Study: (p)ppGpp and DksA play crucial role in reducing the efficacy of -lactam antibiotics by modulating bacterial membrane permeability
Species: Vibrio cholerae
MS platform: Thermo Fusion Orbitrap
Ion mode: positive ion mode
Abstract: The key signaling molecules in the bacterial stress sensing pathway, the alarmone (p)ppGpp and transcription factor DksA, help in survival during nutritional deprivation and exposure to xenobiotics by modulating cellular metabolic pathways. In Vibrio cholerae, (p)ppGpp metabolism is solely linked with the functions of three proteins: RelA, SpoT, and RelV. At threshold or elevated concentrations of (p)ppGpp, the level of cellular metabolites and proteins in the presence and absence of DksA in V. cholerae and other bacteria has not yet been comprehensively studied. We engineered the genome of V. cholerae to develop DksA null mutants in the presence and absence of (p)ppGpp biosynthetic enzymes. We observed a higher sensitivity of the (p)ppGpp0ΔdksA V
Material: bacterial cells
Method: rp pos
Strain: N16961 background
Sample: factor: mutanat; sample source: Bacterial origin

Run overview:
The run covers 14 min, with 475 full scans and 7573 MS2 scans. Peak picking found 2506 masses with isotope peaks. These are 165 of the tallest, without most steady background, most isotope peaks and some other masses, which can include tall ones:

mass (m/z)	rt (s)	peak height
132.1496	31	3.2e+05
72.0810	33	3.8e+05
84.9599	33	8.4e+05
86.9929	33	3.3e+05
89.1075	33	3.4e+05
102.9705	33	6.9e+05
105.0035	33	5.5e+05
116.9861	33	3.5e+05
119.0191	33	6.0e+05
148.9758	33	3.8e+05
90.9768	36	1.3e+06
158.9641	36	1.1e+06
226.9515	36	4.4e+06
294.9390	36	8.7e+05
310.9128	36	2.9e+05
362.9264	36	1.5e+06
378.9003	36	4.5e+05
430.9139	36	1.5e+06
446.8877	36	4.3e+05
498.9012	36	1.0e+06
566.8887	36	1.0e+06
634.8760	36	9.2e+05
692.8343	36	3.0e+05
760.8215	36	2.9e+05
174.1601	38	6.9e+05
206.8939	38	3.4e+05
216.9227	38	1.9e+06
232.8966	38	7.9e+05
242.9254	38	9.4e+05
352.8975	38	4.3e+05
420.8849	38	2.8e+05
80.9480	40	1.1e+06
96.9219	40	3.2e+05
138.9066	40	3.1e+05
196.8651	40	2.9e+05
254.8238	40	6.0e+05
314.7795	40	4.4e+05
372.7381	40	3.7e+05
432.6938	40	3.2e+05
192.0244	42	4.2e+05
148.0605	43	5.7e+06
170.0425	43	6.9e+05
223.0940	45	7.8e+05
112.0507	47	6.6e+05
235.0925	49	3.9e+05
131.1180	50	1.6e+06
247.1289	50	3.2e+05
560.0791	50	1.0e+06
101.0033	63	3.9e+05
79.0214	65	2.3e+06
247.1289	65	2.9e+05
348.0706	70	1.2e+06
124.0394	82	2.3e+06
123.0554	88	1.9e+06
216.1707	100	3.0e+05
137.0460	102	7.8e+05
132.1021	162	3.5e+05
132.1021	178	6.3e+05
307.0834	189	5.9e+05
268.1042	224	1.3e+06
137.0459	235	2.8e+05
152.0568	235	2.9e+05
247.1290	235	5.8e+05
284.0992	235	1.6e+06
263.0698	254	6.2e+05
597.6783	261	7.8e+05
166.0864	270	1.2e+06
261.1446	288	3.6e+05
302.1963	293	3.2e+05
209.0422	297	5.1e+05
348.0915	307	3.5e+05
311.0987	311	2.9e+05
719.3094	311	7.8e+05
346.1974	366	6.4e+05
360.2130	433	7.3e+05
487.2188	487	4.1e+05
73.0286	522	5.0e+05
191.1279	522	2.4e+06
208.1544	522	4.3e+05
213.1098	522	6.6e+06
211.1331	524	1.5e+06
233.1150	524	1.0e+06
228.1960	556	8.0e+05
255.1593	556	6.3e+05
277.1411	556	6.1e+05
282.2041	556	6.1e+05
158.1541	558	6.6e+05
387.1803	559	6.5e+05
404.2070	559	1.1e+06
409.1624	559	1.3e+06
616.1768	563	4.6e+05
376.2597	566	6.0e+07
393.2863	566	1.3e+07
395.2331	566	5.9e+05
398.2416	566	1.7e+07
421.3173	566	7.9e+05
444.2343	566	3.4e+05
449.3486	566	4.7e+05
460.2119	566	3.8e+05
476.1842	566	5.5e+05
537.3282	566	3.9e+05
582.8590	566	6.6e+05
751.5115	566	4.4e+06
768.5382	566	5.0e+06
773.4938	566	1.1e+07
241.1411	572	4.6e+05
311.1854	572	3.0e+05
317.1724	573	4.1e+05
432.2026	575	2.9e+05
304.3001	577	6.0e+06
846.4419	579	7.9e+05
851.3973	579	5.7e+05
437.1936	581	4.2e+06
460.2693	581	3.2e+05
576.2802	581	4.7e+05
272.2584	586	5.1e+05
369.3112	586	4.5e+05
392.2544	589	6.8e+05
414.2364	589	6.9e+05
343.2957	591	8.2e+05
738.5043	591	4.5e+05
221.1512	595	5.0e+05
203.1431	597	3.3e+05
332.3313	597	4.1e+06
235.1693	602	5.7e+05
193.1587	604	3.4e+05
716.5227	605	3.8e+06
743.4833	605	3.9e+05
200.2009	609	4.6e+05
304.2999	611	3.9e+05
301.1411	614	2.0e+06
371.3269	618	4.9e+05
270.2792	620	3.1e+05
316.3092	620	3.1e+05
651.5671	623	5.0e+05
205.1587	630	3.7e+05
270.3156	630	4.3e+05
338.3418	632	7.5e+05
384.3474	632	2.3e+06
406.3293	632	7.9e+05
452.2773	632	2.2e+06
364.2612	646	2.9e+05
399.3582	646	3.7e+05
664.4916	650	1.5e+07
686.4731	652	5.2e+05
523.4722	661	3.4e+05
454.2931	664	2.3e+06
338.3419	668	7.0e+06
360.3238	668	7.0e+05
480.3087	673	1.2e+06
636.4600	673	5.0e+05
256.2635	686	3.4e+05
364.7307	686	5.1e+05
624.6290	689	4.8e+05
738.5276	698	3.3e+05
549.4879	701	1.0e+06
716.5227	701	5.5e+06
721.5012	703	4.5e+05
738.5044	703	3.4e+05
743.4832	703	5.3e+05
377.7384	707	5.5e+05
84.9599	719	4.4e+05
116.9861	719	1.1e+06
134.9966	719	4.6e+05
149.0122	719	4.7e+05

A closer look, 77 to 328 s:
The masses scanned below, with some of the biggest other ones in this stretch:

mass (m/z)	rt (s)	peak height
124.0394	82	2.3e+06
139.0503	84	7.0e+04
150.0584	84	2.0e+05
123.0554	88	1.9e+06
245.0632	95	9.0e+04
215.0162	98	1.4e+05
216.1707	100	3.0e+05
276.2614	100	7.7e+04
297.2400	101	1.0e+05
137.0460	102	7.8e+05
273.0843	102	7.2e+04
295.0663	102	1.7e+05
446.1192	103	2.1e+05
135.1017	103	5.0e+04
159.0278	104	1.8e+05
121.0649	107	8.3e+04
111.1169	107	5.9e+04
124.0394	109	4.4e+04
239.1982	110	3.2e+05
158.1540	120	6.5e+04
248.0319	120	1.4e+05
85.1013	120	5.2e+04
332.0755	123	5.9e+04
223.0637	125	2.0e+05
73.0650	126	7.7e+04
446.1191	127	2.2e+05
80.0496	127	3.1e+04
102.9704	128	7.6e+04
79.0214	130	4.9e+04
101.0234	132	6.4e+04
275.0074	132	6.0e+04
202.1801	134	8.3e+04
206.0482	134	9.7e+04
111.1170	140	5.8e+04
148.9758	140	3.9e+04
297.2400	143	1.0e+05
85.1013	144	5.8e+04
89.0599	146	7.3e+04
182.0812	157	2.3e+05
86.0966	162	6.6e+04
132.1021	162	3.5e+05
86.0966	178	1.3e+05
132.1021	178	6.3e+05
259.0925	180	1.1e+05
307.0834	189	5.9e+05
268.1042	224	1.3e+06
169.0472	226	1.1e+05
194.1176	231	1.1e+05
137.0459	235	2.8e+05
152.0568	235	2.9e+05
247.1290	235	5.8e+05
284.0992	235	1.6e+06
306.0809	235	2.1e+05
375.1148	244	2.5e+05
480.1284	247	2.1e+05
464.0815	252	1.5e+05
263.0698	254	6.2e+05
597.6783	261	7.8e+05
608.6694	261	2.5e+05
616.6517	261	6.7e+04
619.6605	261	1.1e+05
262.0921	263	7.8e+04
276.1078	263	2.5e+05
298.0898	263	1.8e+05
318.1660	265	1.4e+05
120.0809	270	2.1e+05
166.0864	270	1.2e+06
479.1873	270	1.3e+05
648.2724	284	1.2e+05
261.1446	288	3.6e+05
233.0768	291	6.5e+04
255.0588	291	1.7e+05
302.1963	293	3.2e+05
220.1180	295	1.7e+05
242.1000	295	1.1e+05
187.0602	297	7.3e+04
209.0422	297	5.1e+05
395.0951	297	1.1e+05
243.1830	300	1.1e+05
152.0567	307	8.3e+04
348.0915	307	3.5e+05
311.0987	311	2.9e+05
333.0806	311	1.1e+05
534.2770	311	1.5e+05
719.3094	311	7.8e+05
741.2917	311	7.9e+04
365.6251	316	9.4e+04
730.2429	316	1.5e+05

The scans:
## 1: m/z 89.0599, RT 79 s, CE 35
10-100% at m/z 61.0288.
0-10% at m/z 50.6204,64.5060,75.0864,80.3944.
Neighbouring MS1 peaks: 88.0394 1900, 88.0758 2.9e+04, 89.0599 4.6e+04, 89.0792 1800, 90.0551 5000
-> The ion is C4H9O2+. A better scan would help confirm this.
Chance of each structure for C4H8O2 [M+H]+: 0.27 Ethyl acetate, CCOC(C)=O; 0.73 other
Assigned peaks: 61.0288 C2H5O2+

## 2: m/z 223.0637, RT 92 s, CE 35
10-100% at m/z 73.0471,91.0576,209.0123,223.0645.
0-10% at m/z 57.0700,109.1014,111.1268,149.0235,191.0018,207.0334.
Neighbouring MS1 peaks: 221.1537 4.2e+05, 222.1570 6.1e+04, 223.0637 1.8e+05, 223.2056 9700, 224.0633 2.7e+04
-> Reads as metal adduct ion.

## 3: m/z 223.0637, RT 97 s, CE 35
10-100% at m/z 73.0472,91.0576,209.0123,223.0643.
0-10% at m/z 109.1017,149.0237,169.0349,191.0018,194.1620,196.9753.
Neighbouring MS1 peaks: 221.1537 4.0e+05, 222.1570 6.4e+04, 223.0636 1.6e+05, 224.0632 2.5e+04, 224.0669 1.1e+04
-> Reads as metal adduct ion.

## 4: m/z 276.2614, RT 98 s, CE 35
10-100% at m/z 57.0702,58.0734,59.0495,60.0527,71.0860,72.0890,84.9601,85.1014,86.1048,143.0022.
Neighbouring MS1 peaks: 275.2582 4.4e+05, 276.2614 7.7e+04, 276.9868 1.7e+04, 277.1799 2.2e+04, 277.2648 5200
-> Ion C16H35O3+, likely [M+H]+ of C16H34O3; structure open. The selected precursor is its M+1 isotope peak.

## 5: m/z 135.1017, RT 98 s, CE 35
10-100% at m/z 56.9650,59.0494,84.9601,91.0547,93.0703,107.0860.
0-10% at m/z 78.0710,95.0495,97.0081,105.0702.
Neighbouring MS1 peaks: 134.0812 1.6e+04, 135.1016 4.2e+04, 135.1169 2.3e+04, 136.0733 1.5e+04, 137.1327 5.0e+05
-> Tentative composition C6H15O3+. Some main peaks are unassigned, so the spectrum may be mixed. The spectrum may be mixed.

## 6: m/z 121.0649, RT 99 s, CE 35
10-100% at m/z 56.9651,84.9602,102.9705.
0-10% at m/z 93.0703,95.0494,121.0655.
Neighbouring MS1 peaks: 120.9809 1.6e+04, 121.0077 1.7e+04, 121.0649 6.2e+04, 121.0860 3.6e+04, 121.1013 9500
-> Tentative composition C8H9O+. This spectrum alone may not be enough to confirm it. Some main peaks are unassigned, so the spectrum may be mixed. The spectrum may be mixed.

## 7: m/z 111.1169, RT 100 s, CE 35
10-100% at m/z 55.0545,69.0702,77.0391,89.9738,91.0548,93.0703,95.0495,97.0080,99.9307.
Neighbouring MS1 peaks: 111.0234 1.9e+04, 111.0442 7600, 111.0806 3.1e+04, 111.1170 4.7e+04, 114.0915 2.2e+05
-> The ion is C8H15+. Some main peaks are unassigned, so the spectrum may be mixed. The spectrum may be mixed.

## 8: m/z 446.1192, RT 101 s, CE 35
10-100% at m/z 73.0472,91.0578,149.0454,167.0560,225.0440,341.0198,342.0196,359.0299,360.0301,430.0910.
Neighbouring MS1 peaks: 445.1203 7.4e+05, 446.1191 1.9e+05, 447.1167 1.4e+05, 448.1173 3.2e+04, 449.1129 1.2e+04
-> Reads as siloxane background ion.

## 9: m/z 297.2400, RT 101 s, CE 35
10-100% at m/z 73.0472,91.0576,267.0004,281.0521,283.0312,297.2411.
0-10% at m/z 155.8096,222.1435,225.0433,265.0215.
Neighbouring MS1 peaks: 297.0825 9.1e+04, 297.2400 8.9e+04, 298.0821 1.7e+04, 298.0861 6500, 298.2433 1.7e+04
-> The ion is C16H34NaO3+. This ion alone may not settle the call. Some main peaks are unassigned, so the spectrum may be mixed. The spectrum may be mixed.

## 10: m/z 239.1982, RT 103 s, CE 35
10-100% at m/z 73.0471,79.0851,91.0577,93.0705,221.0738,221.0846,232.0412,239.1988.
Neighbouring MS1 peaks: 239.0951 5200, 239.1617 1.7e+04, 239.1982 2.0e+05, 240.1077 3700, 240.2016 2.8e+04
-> Reads as siloxane background ion. A better scan would help confirm this.

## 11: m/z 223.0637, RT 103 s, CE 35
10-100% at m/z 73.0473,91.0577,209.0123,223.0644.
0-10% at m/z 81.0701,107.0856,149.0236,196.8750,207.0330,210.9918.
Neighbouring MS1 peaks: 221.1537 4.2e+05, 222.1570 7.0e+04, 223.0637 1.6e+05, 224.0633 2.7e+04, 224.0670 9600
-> Reads as metal adduct ion.

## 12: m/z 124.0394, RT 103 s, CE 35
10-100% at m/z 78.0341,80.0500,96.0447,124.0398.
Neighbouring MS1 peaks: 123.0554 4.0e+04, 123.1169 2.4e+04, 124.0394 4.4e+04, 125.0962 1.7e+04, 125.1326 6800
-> Ion C6H6NO2+, likely [M+H]+ of C6H5NO2; structure open.
Chance of each structure for C6H5NO2 [M+H]+: 0.48 nicotinic acid, O=C(O)c1cccnc1; 0.12 Isonicotinic acid, O=C(O)c1ccncc1; 0.07 Picolinic acid, O=C(O)c1ccccn1; 0.33 other
Assigned peaks: 78.0341 C5H4N+; 80.0500 C5H6N+; 96.0447 C5H6NO+; 124.0398 C6H6NO2+ (precursor)

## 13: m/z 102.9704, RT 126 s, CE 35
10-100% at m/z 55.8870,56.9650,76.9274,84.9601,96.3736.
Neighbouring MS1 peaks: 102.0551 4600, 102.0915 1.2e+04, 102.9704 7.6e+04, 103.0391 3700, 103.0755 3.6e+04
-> Reads as inorganic or metal-containing ion. A better scan would help confirm this.

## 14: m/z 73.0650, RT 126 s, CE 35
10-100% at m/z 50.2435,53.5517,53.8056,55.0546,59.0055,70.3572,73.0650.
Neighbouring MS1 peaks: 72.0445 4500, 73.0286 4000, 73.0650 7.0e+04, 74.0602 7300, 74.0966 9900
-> The ion is C4H9O+.
Chance of each structure for C4H8O [M+H]+: 0.14 2-methylpropanal, CC(C)C=O; 0.08 Butanone, CCC(C)=O; 0.03 Butanal, CCCC=O; 0.75 other
Assigned peaks: 55.0546 C4H7+; 73.0650 C4H9O+ (precursor)

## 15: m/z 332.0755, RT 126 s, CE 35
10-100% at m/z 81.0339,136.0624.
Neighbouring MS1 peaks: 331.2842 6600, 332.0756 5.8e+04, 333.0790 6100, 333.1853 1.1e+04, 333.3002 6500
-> [M+H]+ of C10H14N5O6P; best candidate, uncertain: Deoxyadenosine monophosphate, Nc1ncnc2c1ncn2C1CC(O)C(COP(=O)(O)O)O1.
Chance of each structure for C10H14N5O6P [M+H]+: 0.56 Deoxyadenosine monophosphate, Nc1ncnc2c1ncn2C1CC(O)C(COP(=O)(O)O)O1; 0.05 Nc1ncnc2c1ncn2C1CC(OP(=O)(O)O)C(CO)O1; 0.39 other
Assigned peaks: 81.0339 C5H5O+; 136.0624 C5H6N5+

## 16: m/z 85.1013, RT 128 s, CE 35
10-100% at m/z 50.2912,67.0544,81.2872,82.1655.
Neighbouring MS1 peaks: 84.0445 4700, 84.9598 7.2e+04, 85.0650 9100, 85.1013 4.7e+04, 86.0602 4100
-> Tentative composition C6H13+. A better scan would help confirm this. Some main peaks are unassigned, so the spectrum may be mixed. The spectrum may be mixed.

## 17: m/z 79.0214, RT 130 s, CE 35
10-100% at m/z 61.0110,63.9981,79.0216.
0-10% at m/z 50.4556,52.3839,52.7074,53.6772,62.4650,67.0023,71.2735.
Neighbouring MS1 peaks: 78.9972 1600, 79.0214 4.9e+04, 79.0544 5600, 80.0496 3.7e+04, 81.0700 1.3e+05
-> [M+H]+ of C2H6OS; probably Dimethyl sulfoxide, C[S+](C)[O-] or a near isomer.
Chance of each structure for C2H6OS [M+H]+: 0.48 Dimethyl sulfoxide, C[S+](C)[O-]; 0.14 2-Mercaptoethanol, OCCS; 0.38 other
Assigned peaks: 61.0110 C2H5S+; 79.0216 C2H7OS+ (precursor)

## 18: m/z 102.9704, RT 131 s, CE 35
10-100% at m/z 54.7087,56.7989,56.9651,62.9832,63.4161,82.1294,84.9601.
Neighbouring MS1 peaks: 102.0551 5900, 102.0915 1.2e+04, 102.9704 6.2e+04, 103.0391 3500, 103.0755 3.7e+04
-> Reads as inorganic or metal-containing ion. A better scan would help confirm this.

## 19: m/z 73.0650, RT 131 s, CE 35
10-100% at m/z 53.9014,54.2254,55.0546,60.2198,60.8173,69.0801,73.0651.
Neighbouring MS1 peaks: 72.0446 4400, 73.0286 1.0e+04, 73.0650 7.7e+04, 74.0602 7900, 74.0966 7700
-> Ion C4H9O+, likely [M+H]+ of C4H8O; structure open.
Chance of each structure for C4H8O [M+H]+: 0.26 Butanone, CCC(C)=O; 0.21 2-methylpropanal, CC(C)C=O; 0.11 Butanal, CCCC=O; 0.04 Cyclobutanol, OC1CCC1; 0.38 other
Assigned peaks: 55.0546 C4H7+; 73.0651 C4H9O+ (precursor)

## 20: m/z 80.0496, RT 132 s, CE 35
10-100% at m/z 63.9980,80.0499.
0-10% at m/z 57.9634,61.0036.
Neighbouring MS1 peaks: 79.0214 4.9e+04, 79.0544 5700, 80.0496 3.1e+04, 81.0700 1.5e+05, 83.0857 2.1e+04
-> Tentative composition C5H6N+. May be an in-source fragment.

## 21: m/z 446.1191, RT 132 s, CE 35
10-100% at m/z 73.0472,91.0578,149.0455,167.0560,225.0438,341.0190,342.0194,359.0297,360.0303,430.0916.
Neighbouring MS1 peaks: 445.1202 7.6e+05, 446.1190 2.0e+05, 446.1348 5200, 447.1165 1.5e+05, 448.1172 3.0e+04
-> Reads as siloxane background ion.

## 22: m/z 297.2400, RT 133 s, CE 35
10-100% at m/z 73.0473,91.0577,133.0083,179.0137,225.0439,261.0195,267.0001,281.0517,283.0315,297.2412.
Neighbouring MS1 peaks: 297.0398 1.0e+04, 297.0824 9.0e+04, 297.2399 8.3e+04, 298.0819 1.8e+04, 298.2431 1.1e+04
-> The ion is C16H34NaO3+. This ion alone may not settle the call. Some main peaks are unassigned, so the spectrum may be mixed. The spectrum may be mixed.

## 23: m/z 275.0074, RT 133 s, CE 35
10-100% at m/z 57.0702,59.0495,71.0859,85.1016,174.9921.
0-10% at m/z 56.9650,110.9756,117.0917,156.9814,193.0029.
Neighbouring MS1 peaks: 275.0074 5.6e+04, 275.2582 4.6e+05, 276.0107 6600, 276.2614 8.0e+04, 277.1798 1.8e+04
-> Low-mass fragments fit 71.0859 C5H11+, 59.0495 C3H7O+, 57.0702 C4H9+. Formula candidates: C6H11O10S+, score 0.37. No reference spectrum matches. The spectrum may be mixed.

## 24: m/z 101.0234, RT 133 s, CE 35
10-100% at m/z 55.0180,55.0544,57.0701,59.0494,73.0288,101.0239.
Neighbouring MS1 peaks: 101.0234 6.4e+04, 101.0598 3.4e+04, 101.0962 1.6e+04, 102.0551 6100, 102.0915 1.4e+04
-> The ion is C4H5O3+.

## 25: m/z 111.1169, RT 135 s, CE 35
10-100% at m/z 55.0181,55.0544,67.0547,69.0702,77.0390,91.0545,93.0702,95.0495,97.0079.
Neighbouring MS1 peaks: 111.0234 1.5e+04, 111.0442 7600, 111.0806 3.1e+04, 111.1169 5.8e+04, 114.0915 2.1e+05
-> The ion is C8H15+. Some main peaks are unassigned, so the spectrum may be mixed.

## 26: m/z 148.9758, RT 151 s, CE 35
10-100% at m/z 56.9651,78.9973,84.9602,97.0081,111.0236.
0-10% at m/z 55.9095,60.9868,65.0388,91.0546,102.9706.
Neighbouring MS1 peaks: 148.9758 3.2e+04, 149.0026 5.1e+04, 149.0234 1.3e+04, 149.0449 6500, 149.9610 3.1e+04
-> Reads as inorganic or metal-containing ion. A better scan would help confirm this. The spectrum may be mixed.

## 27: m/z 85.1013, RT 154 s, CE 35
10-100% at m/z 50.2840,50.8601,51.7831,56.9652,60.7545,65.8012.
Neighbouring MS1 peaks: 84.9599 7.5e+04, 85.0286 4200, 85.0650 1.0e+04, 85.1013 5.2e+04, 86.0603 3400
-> Tentative composition C6H13+. A better scan would help confirm this. Some main peaks are unassigned, so the spectrum may be mixed. The spectrum may be mixed.

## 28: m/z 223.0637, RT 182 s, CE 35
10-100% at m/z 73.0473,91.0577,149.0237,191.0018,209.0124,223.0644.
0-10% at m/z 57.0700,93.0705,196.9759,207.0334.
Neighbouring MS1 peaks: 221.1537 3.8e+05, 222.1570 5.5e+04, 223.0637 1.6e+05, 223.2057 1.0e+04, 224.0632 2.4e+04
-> Reads as metal adduct ion.

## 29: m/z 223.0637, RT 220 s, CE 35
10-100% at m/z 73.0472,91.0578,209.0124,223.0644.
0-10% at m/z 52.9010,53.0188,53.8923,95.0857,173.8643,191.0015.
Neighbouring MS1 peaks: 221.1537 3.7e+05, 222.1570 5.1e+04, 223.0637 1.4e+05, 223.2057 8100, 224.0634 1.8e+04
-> Reads as metal adduct ion.

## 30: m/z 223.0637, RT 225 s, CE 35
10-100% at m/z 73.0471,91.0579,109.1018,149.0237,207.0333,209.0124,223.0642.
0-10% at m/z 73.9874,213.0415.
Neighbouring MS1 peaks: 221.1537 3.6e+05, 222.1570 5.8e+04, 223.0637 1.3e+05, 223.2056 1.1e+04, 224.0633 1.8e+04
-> Reads as metal adduct ion.

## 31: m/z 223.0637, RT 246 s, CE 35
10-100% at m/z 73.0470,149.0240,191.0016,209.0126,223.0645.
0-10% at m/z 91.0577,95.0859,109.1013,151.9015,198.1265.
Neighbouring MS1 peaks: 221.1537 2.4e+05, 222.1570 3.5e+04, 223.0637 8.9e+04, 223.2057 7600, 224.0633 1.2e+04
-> Reads as metal adduct ion.

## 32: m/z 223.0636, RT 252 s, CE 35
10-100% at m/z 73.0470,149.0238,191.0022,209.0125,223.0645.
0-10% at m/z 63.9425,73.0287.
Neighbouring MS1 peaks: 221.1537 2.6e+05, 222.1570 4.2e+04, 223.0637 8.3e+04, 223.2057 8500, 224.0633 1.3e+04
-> Reads as metal adduct ion.

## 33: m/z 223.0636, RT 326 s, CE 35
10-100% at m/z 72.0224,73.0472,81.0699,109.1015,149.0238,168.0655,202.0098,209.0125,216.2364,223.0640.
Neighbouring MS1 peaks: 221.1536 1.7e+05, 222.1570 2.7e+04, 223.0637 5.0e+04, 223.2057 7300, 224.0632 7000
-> Low-mass fragments fit 81.0699 C6H9+. Formula: undetermined. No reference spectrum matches.

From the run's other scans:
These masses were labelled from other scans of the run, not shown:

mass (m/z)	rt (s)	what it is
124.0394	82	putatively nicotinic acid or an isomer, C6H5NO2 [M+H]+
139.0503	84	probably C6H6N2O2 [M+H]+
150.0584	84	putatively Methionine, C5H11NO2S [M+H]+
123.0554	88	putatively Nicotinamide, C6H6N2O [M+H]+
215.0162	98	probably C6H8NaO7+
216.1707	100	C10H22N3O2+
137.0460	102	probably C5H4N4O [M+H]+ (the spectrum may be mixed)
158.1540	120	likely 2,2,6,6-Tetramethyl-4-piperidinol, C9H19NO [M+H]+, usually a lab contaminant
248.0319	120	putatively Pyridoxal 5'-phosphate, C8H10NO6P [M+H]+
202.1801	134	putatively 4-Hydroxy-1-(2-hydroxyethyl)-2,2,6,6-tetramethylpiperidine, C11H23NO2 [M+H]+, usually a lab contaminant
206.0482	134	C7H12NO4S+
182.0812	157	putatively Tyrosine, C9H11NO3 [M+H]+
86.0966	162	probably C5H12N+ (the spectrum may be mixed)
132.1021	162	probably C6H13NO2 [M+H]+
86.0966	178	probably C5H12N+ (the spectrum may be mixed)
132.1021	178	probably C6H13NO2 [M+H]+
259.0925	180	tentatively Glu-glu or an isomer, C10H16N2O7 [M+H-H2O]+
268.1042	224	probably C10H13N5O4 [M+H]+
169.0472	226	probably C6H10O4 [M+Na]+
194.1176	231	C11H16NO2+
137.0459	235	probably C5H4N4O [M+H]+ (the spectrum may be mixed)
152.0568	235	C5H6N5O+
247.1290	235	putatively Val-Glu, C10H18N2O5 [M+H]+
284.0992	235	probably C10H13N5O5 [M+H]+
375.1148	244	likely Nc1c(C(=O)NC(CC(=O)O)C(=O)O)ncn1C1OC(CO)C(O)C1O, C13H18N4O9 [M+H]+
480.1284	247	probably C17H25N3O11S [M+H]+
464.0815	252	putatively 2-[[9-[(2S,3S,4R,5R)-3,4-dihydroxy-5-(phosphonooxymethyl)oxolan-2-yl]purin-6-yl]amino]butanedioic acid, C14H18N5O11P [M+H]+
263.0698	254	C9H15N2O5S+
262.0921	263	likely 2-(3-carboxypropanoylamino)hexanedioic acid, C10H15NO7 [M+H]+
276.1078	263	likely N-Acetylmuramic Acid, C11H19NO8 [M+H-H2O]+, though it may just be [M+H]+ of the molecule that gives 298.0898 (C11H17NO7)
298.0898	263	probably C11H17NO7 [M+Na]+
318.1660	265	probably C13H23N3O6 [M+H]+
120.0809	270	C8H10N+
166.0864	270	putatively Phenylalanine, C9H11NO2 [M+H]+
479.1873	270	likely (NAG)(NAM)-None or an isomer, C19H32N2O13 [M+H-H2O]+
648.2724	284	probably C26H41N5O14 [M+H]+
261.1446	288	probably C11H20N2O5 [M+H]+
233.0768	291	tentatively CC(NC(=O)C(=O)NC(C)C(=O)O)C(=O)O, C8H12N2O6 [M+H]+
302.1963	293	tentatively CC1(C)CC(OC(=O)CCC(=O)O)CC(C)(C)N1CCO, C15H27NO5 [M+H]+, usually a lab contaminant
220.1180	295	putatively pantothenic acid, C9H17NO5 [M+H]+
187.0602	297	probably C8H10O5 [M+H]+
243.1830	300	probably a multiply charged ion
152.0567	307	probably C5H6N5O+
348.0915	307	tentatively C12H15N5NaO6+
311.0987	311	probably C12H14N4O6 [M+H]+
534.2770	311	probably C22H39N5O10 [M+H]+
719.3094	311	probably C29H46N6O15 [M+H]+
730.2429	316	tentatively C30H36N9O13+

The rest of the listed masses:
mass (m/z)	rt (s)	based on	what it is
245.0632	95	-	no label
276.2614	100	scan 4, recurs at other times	perhaps an isotope peak of C16H35O3+ (perhaps background, or a peak's tail)
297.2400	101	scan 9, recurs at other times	probably C16H34NaO3+ (the spectrum may be mixed) (perhaps background, or a peak's tail)
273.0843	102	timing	probably [2M+H]+ of the molecule that gives 137.0460 (C5H4N4O)
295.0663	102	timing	probably [2M+Na]+ of the molecule that gives 137.0460 (C5H4N4O)
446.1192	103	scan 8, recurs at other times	probably a siloxane background ion (perhaps background, or a peak's tail)
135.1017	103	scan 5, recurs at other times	tentatively C6H15O3+ (the spectrum may be mixed) (perhaps background, or a peak's tail)
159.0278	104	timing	probably [M+Na]+ of the molecule that gives 137.0460 (C5H4N4O)
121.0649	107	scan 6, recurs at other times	tentatively C8H9O+ (the spectrum may be mixed) (perhaps background, or a peak's tail)
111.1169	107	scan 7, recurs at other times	probably C8H15+ (the spectrum may be mixed) (perhaps background, or a peak's tail)
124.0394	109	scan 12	probably C6H5NO2 [M+H]+
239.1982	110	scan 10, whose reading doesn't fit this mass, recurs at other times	no label (perhaps background, or a peak's tail)
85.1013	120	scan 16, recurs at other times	tentatively C6H13+ (the spectrum may be mixed) (perhaps background, or a peak's tail)
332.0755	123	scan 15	tentatively Deoxyadenosine monophosphate, C10H14N5O6P [M+H]+
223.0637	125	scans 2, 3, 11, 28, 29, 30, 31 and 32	probably a metal adduct ion
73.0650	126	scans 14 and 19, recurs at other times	probably C4H8O [M+H]+ (perhaps background, or a peak's tail)
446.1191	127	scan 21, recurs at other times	probably a siloxane background ion (perhaps background, or a peak's tail)
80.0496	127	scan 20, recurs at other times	tentatively C5H6N+ (perhaps background, or a peak's tail)
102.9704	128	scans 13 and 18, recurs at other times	probably an inorganic or metal-containing ion (perhaps background, or a peak's tail)
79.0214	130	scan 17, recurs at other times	likely Dimethyl sulfoxide or an isomer, C2H6OS [M+H]+, usually a lab contaminant (perhaps background, or a peak's tail)
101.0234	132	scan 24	probably C4H5O3+
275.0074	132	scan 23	no label
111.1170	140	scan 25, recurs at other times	probably C8H15+ (the spectrum may be mixed) (perhaps background, or a peak's tail)
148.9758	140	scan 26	probably an inorganic or metal-containing ion
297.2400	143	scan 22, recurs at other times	probably C16H34NaO3+ (the spectrum may be mixed) (perhaps background, or a peak's tail)
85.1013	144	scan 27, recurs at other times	tentatively C6H13+ (the spectrum may be mixed) (perhaps background, or a peak's tail)
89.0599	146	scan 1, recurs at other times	probably C4H9O2+ (perhaps background, or a peak's tail)
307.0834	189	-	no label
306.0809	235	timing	probably [M+Na]+ of the molecule that gives 284.0992 (C10H13N5O5)
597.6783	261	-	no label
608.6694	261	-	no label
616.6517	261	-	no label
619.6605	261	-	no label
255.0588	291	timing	probably [M+Na]+ of the molecule that gives 233.0768 (tentatively CC(NC(=O)C(=O)NC(C)C(=O)O)C(=O)O)
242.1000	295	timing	probably [M+Na]+ of the molecule that gives 220.1180 (putatively pantothenic acid)
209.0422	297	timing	probably [M+Na]+ of the molecule that gives 187.0602 (C8H10O5)
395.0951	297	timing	probably [2M+Na]+ of the molecule that gives 187.0602 (C8H10O5)
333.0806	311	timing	probably [M+Na]+ of the molecule that gives 311.0987 (C12H14N4O6)
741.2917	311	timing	probably [M+Na]+ of the molecule that gives 719.3094 (C29H46N6O15)
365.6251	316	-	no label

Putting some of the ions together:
- At 102 s, 4 masses probably come from one molecule, C5H4N4O: 137.0460 [M+H]+, 159.0278 [M+Na]+, 273.0843 [2M+H]+ and 295.0663 [2M+Na]+.
- At 235 s, 2 masses probably come from one molecule, C10H13N5O5: 284.0992 [M+H]+ and 306.0809 [M+Na]+.
- At 291 s, 2 masses probably come from one molecule, tentatively CC(NC(=O)C(=O)NC(C)C(=O)O)C(=O)O (C8H12N2O6): 233.0768 [M+H]+ and 255.0588 [M+Na]+.
- At 295 s, 2 masses probably come from one molecule, putatively pantothenic acid (C9H17NO5): 220.1180 [M+H]+ and 242.1000 [M+Na]+.
- At 297 s, 3 masses probably come from one molecule, C8H10O5: 187.0602 [M+H]+, 209.0422 [M+Na]+ and 395.0951 [2M+Na]+.
- At 311 s, 2 masses probably come from one molecule, C29H46N6O15: 719.3094 [M+H]+ and 741.2917 [M+Na]+.
- At 311 s, 2 masses probably come from one molecule, C12H14N4O6: 311.0987 [M+H]+ and 333.0806 [M+Na]+.